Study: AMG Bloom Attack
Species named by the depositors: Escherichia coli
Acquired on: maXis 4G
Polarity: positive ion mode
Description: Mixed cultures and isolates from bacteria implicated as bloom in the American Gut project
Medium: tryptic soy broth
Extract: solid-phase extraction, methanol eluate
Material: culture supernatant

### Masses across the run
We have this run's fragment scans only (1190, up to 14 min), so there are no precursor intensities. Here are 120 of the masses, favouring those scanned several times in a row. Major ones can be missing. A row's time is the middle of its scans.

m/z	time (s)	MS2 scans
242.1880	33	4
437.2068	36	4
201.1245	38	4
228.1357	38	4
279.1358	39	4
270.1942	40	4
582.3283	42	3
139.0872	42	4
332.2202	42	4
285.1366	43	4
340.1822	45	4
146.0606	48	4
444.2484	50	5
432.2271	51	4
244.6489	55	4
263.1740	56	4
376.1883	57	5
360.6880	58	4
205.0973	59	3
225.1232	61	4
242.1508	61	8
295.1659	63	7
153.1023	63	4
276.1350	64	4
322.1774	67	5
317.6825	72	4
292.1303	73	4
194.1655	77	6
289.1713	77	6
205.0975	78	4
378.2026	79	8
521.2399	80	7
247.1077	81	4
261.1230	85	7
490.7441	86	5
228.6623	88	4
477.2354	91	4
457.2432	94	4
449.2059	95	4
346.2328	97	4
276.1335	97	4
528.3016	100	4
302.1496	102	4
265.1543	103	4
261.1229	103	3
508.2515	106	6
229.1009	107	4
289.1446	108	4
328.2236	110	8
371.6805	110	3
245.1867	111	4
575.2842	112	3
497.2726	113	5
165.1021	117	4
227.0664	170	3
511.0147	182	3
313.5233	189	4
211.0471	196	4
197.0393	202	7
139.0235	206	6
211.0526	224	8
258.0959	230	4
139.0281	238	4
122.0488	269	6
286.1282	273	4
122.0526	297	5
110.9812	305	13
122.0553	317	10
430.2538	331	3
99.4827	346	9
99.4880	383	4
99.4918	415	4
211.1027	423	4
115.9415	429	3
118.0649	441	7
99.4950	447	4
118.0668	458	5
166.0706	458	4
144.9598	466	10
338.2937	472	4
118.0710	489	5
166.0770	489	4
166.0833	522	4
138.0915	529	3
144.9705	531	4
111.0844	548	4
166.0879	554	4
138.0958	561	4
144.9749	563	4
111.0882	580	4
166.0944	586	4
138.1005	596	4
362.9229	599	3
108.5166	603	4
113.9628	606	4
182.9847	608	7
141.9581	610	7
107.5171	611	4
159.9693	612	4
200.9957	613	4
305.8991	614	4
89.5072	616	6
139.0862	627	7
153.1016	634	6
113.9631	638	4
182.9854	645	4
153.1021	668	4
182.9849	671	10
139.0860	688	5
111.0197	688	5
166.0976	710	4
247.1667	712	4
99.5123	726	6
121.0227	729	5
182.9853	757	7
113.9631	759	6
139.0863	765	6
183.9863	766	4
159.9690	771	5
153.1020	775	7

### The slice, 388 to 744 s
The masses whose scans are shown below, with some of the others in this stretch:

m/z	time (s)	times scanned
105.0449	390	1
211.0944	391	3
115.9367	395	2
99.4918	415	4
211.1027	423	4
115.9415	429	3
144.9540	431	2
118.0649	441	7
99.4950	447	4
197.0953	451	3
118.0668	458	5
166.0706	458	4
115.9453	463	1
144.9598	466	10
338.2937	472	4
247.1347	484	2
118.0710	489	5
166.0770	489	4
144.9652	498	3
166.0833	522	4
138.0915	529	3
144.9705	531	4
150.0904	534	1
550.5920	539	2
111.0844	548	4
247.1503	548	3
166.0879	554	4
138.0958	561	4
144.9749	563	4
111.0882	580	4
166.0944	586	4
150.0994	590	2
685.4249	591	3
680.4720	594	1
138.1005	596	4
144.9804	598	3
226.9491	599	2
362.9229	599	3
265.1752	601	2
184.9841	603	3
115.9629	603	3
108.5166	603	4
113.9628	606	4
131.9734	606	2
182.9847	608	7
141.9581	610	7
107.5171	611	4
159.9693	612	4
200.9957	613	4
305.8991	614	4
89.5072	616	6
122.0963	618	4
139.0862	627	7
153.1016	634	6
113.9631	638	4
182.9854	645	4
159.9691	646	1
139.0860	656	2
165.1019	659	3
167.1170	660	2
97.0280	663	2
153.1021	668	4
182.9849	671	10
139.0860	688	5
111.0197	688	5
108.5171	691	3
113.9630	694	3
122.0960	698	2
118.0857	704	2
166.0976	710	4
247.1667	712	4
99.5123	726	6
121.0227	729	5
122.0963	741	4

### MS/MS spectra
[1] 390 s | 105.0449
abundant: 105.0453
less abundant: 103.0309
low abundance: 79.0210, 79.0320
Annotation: Ion formula C6H5N2+; adduct and structure open. A better scan would help confirm this.

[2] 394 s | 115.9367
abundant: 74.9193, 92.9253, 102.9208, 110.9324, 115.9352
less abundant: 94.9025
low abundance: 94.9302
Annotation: Likely inorganic or metal-containing ion.

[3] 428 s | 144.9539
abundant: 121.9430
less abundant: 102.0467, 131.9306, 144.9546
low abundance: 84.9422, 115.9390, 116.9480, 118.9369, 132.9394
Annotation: Likely inorganic or metal-containing ion. A better scan would help confirm this.

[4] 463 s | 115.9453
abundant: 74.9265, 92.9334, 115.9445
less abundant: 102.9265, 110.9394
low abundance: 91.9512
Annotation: Likely inorganic or metal-containing ion.

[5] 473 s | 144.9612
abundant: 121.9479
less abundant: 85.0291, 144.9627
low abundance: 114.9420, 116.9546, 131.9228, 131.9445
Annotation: Likely inorganic or metal-containing ion.

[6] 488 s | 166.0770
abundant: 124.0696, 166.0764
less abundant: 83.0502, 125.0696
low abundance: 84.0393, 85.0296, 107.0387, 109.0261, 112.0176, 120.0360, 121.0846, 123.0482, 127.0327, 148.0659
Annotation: Precursor loses H2O to 148.0659. Formula: undetermined. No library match.

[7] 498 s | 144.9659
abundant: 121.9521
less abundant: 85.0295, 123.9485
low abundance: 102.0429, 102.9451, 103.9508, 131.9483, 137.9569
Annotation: Likely inorganic or metal-containing ion.

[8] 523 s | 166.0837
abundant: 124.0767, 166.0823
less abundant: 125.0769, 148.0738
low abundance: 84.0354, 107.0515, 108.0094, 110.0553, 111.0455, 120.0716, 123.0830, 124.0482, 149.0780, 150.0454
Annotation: Precursor loses H2O to 148.0738. Formula: undetermined. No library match.

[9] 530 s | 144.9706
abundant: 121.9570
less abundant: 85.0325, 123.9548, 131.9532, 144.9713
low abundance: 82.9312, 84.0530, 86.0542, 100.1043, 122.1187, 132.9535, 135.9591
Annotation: Likely inorganic or metal-containing ion.

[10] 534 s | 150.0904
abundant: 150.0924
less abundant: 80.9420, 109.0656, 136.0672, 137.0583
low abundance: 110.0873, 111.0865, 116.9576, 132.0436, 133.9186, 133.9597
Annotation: Tentative composition C9H12NO+. A better scan would help confirm this.

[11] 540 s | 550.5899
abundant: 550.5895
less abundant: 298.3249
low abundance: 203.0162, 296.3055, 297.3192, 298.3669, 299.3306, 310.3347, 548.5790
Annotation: Ranked ion formulas (unconfirmed): C37H76NO+, score 0.64. Top candidate: [M+H]+ of C37H75NO. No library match.

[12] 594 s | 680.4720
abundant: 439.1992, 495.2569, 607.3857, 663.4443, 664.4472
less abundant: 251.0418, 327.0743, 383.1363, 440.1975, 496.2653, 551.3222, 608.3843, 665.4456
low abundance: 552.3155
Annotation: Precursor loses NH3 to 663.4443. Ranked ion formulas (unconfirmed): C38H66NO9+, score 0.36. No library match.

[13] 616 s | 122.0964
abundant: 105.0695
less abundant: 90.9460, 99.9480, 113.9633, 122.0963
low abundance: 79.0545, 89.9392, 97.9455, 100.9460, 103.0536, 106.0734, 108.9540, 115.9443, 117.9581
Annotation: Ion formula C8H12N+; adduct and structure open. Likely class: Benzene and substituted derivatives.
Peaks:
  m/z 79.0545 C6H7+ (C2H5N lost)
  m/z 105.0695 C8H9+ (NH3 lost)
  m/z 122.0963 C8H12N+ precursor

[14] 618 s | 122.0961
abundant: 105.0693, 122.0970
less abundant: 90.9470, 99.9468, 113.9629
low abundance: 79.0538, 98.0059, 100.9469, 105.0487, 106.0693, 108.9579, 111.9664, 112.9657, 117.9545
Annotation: Ion formula C8H12N+; adduct and structure open. Likely class: Benzene and substituted derivatives.
Peaks:
  m/z 79.0538 C6H7+ (C2H5N lost)
  m/z 105.0693 C8H9+ (NH3 lost)
  m/z 122.0970 C8H12N+ precursor

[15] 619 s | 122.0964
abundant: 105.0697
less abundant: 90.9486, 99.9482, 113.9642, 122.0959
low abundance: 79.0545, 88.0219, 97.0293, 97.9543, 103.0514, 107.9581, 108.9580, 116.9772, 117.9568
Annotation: Ion formula C8H12N+; adduct and structure open. Likely class: Benzene and substituted derivatives.
Peaks:
  m/z 105.0697 C8H9+ (NH3 lost)
  m/z 122.0959 C8H12N+ precursor

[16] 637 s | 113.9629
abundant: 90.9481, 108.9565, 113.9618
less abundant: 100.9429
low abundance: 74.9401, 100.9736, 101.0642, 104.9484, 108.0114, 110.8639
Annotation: Likely iron adduct ion: FeC2H4NO+. A better scan would help confirm this.

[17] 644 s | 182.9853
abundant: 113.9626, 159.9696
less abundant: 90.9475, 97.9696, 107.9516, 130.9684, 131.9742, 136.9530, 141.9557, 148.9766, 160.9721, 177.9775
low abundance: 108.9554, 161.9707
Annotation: Likely inorganic or metal-containing ion. A better scan would help confirm this.

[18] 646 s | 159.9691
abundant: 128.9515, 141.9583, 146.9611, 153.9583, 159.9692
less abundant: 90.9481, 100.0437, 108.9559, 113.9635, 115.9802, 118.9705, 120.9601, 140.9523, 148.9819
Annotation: Likely inorganic or metal-containing ion. A better scan would help confirm this.

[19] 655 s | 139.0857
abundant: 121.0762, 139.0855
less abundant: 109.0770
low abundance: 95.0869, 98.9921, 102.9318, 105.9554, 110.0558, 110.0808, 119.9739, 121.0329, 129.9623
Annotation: C7H11N2O+; most likely C7H10N2O as [M+H]+. No structure assigned. A better scan would help confirm this.
Peaks:
  m/z 109.0770 C6H9N2+ (CH2O lost)
  m/z 121.0762 C7H9N2+ (H2O lost)
  m/z 139.0855 C7H11N2O+ precursor
Possible structures for C7H10N2O [M+H]+ (probability):
  14% (5-cyclopropyl-1H-imidazol-2-yl)methanol, OCc1ncc(C2CC2)[nH]1
  8% [2-(1H-imidazol-2-yl)cyclopropyl]methanol, OCC1CC1c1ncc[nH]1
  6% 3-(2-methyl-1H-imidazol-5-yl)prop-2-en-1-ol, Cc1ncc(C=CCO)[nH]1
  4% (5,6-dimethylpyrazin-2-yl)methanol, Cc1ncc(CO)nc1C
  68% something else

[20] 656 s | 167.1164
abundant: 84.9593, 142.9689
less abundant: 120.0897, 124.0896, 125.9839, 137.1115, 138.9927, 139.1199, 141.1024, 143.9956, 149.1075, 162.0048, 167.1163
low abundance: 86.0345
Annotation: Tentative composition C9H15N2O+. A better scan would help confirm this. Much of the strong signal is not assigned to this ion.

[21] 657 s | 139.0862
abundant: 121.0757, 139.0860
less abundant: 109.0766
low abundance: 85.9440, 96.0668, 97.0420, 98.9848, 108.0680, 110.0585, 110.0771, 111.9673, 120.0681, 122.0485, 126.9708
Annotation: C7H11N2O+; most likely C7H10N2O as [M+H]+. No structure assigned.
Peaks:
  m/z 109.0766 C6H9N2+ (CH2O lost)
  m/z 110.0585 C6H8NO+ (CH3N lost)
  m/z 121.0757 C7H9N2+ (H2O lost)
  m/z 139.0860 C7H11N2O+ precursor
Possible structures for C7H10N2O [M+H]+ (probability):
  15% 2-(3-methylpyrazin-2-yl)ethanol, Cc1nccnc1CCO
  15% 2-(6-methylpyrazin-2-yl)ethanol, Cc1cncc(CCO)n1
  5% 2-(5-methylpyrazin-2-yl)ethanol, Cc1cnc(CCO)cn1
  3% 3-(2-methyl-1H-imidazol-5-yl)prop-2-en-1-ol, Cc1ncc(C=CCO)[nH]1
  62% something else

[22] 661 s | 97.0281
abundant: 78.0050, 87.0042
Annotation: Tentative composition C5H5O2+.

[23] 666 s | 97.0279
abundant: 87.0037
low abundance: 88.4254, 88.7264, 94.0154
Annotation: Tentative composition C5H5O2+. A better scan would help confirm this. Much of the strong signal is not assigned to this ion.

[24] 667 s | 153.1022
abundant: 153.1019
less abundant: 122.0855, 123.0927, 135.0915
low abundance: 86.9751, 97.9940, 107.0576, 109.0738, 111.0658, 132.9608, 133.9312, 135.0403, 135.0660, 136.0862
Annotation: Tentative composition C8H13N2O+.

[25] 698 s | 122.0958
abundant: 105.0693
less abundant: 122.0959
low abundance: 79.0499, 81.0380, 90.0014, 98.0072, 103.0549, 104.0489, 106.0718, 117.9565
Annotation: Ion formula C8H12N+; adduct and structure open. Likely class: Benzene and substituted derivatives.
Peaks:
  m/z 105.0693 C8H9+ (NH3 lost)
  m/z 122.0959 C8H12N+ precursor

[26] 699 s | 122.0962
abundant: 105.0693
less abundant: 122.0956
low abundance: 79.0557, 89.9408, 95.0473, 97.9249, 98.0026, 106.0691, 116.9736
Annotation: Ion formula C8H12N+; adduct and structure open. Likely class: Benzene and substituted derivatives.
Peaks:
  m/z 105.0693 C8H9+ (NH3 lost)
  m/z 122.0956 C8H12N+ precursor

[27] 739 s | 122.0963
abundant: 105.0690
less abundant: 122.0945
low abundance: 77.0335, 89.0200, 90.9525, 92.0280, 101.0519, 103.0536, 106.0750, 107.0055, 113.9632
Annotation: Ion formula C8H12N+; adduct and structure open. Likely class: Benzene and substituted derivatives.
Peaks:
  m/z 105.0690 C8H9+ (NH3 lost)
  m/z 122.0945 C8H12N+ precursor

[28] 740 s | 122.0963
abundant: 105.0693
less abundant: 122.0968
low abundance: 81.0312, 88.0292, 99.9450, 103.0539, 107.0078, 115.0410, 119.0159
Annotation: Ion formula C8H12N+; adduct and structure open.
Peaks:
  m/z 105.0693 C8H9+ (NH3 lost)
  m/z 122.0968 C8H12N+ precursor

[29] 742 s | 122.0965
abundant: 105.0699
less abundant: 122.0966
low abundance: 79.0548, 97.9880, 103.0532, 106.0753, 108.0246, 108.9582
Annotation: Ion formula C8H12N+; adduct and structure open. Likely class: Benzene and substituted derivatives.
Peaks:
  m/z 105.0699 C8H9+ (NH3 lost)
  m/z 122.0966 C8H12N+ precursor

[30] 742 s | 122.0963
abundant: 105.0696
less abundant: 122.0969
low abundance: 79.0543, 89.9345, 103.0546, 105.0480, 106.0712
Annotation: Ion formula C8H12N+; adduct and structure open. Likely class: Benzene and substituted derivatives.
Peaks:
  m/z 105.0696 C8H9+ (NH3 lost)
  m/z 122.0969 C8H12N+ precursor

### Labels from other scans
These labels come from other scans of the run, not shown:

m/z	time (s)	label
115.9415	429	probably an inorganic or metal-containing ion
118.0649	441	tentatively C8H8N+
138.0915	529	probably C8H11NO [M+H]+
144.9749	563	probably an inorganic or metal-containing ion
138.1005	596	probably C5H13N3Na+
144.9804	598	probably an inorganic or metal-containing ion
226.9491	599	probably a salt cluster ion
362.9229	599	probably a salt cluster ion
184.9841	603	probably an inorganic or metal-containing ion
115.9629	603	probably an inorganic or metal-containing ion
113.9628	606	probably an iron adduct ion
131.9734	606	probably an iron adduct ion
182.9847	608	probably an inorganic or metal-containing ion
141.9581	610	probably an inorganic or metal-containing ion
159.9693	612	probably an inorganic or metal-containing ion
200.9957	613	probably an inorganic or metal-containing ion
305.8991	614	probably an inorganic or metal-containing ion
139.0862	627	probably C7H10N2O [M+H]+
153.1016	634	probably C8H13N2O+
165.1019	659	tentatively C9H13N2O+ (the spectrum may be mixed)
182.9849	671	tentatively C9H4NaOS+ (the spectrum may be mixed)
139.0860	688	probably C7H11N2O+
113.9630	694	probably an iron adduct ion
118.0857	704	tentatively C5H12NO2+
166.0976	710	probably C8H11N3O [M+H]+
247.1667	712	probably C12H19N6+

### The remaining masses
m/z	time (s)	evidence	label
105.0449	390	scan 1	probably C6H5N2+
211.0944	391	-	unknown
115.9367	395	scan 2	probably an inorganic or metal-containing ion
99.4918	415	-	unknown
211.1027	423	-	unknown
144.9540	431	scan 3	probably an inorganic or metal-containing ion
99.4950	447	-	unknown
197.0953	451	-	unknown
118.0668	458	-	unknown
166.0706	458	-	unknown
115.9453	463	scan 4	probably an inorganic or metal-containing ion
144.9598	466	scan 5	probably an inorganic or metal-containing ion
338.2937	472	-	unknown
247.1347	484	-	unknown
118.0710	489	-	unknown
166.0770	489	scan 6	unknown
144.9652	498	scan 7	probably an inorganic or metal-containing ion
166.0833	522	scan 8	unknown
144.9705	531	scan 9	probably an inorganic or metal-containing ion
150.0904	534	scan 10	tentatively C9H12NO+
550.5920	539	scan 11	unknown
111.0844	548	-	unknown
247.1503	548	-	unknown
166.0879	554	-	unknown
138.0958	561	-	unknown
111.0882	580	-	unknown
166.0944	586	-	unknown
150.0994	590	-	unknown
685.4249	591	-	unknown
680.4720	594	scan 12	unknown
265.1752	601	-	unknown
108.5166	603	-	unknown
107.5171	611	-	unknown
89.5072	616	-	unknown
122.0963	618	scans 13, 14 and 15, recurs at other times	C8H12N+ (perhaps background, or a peak's tail)
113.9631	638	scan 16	probably an iron adduct ion
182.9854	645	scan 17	probably an inorganic or metal-containing ion
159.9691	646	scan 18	probably an inorganic or metal-containing ion
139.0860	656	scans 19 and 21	probably C7H10N2O [M+H]+
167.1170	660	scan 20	tentatively C9H15N2O+ (the spectrum may be mixed)
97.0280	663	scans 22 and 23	tentatively C5H5O2+
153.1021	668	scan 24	tentatively C8H13N2O+
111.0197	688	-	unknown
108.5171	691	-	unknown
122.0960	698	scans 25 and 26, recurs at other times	C8H12N+ (perhaps background, or a peak's tail)
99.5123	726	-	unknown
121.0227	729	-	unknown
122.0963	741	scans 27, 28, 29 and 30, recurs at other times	C8H12N+ (perhaps background, or a peak's tail)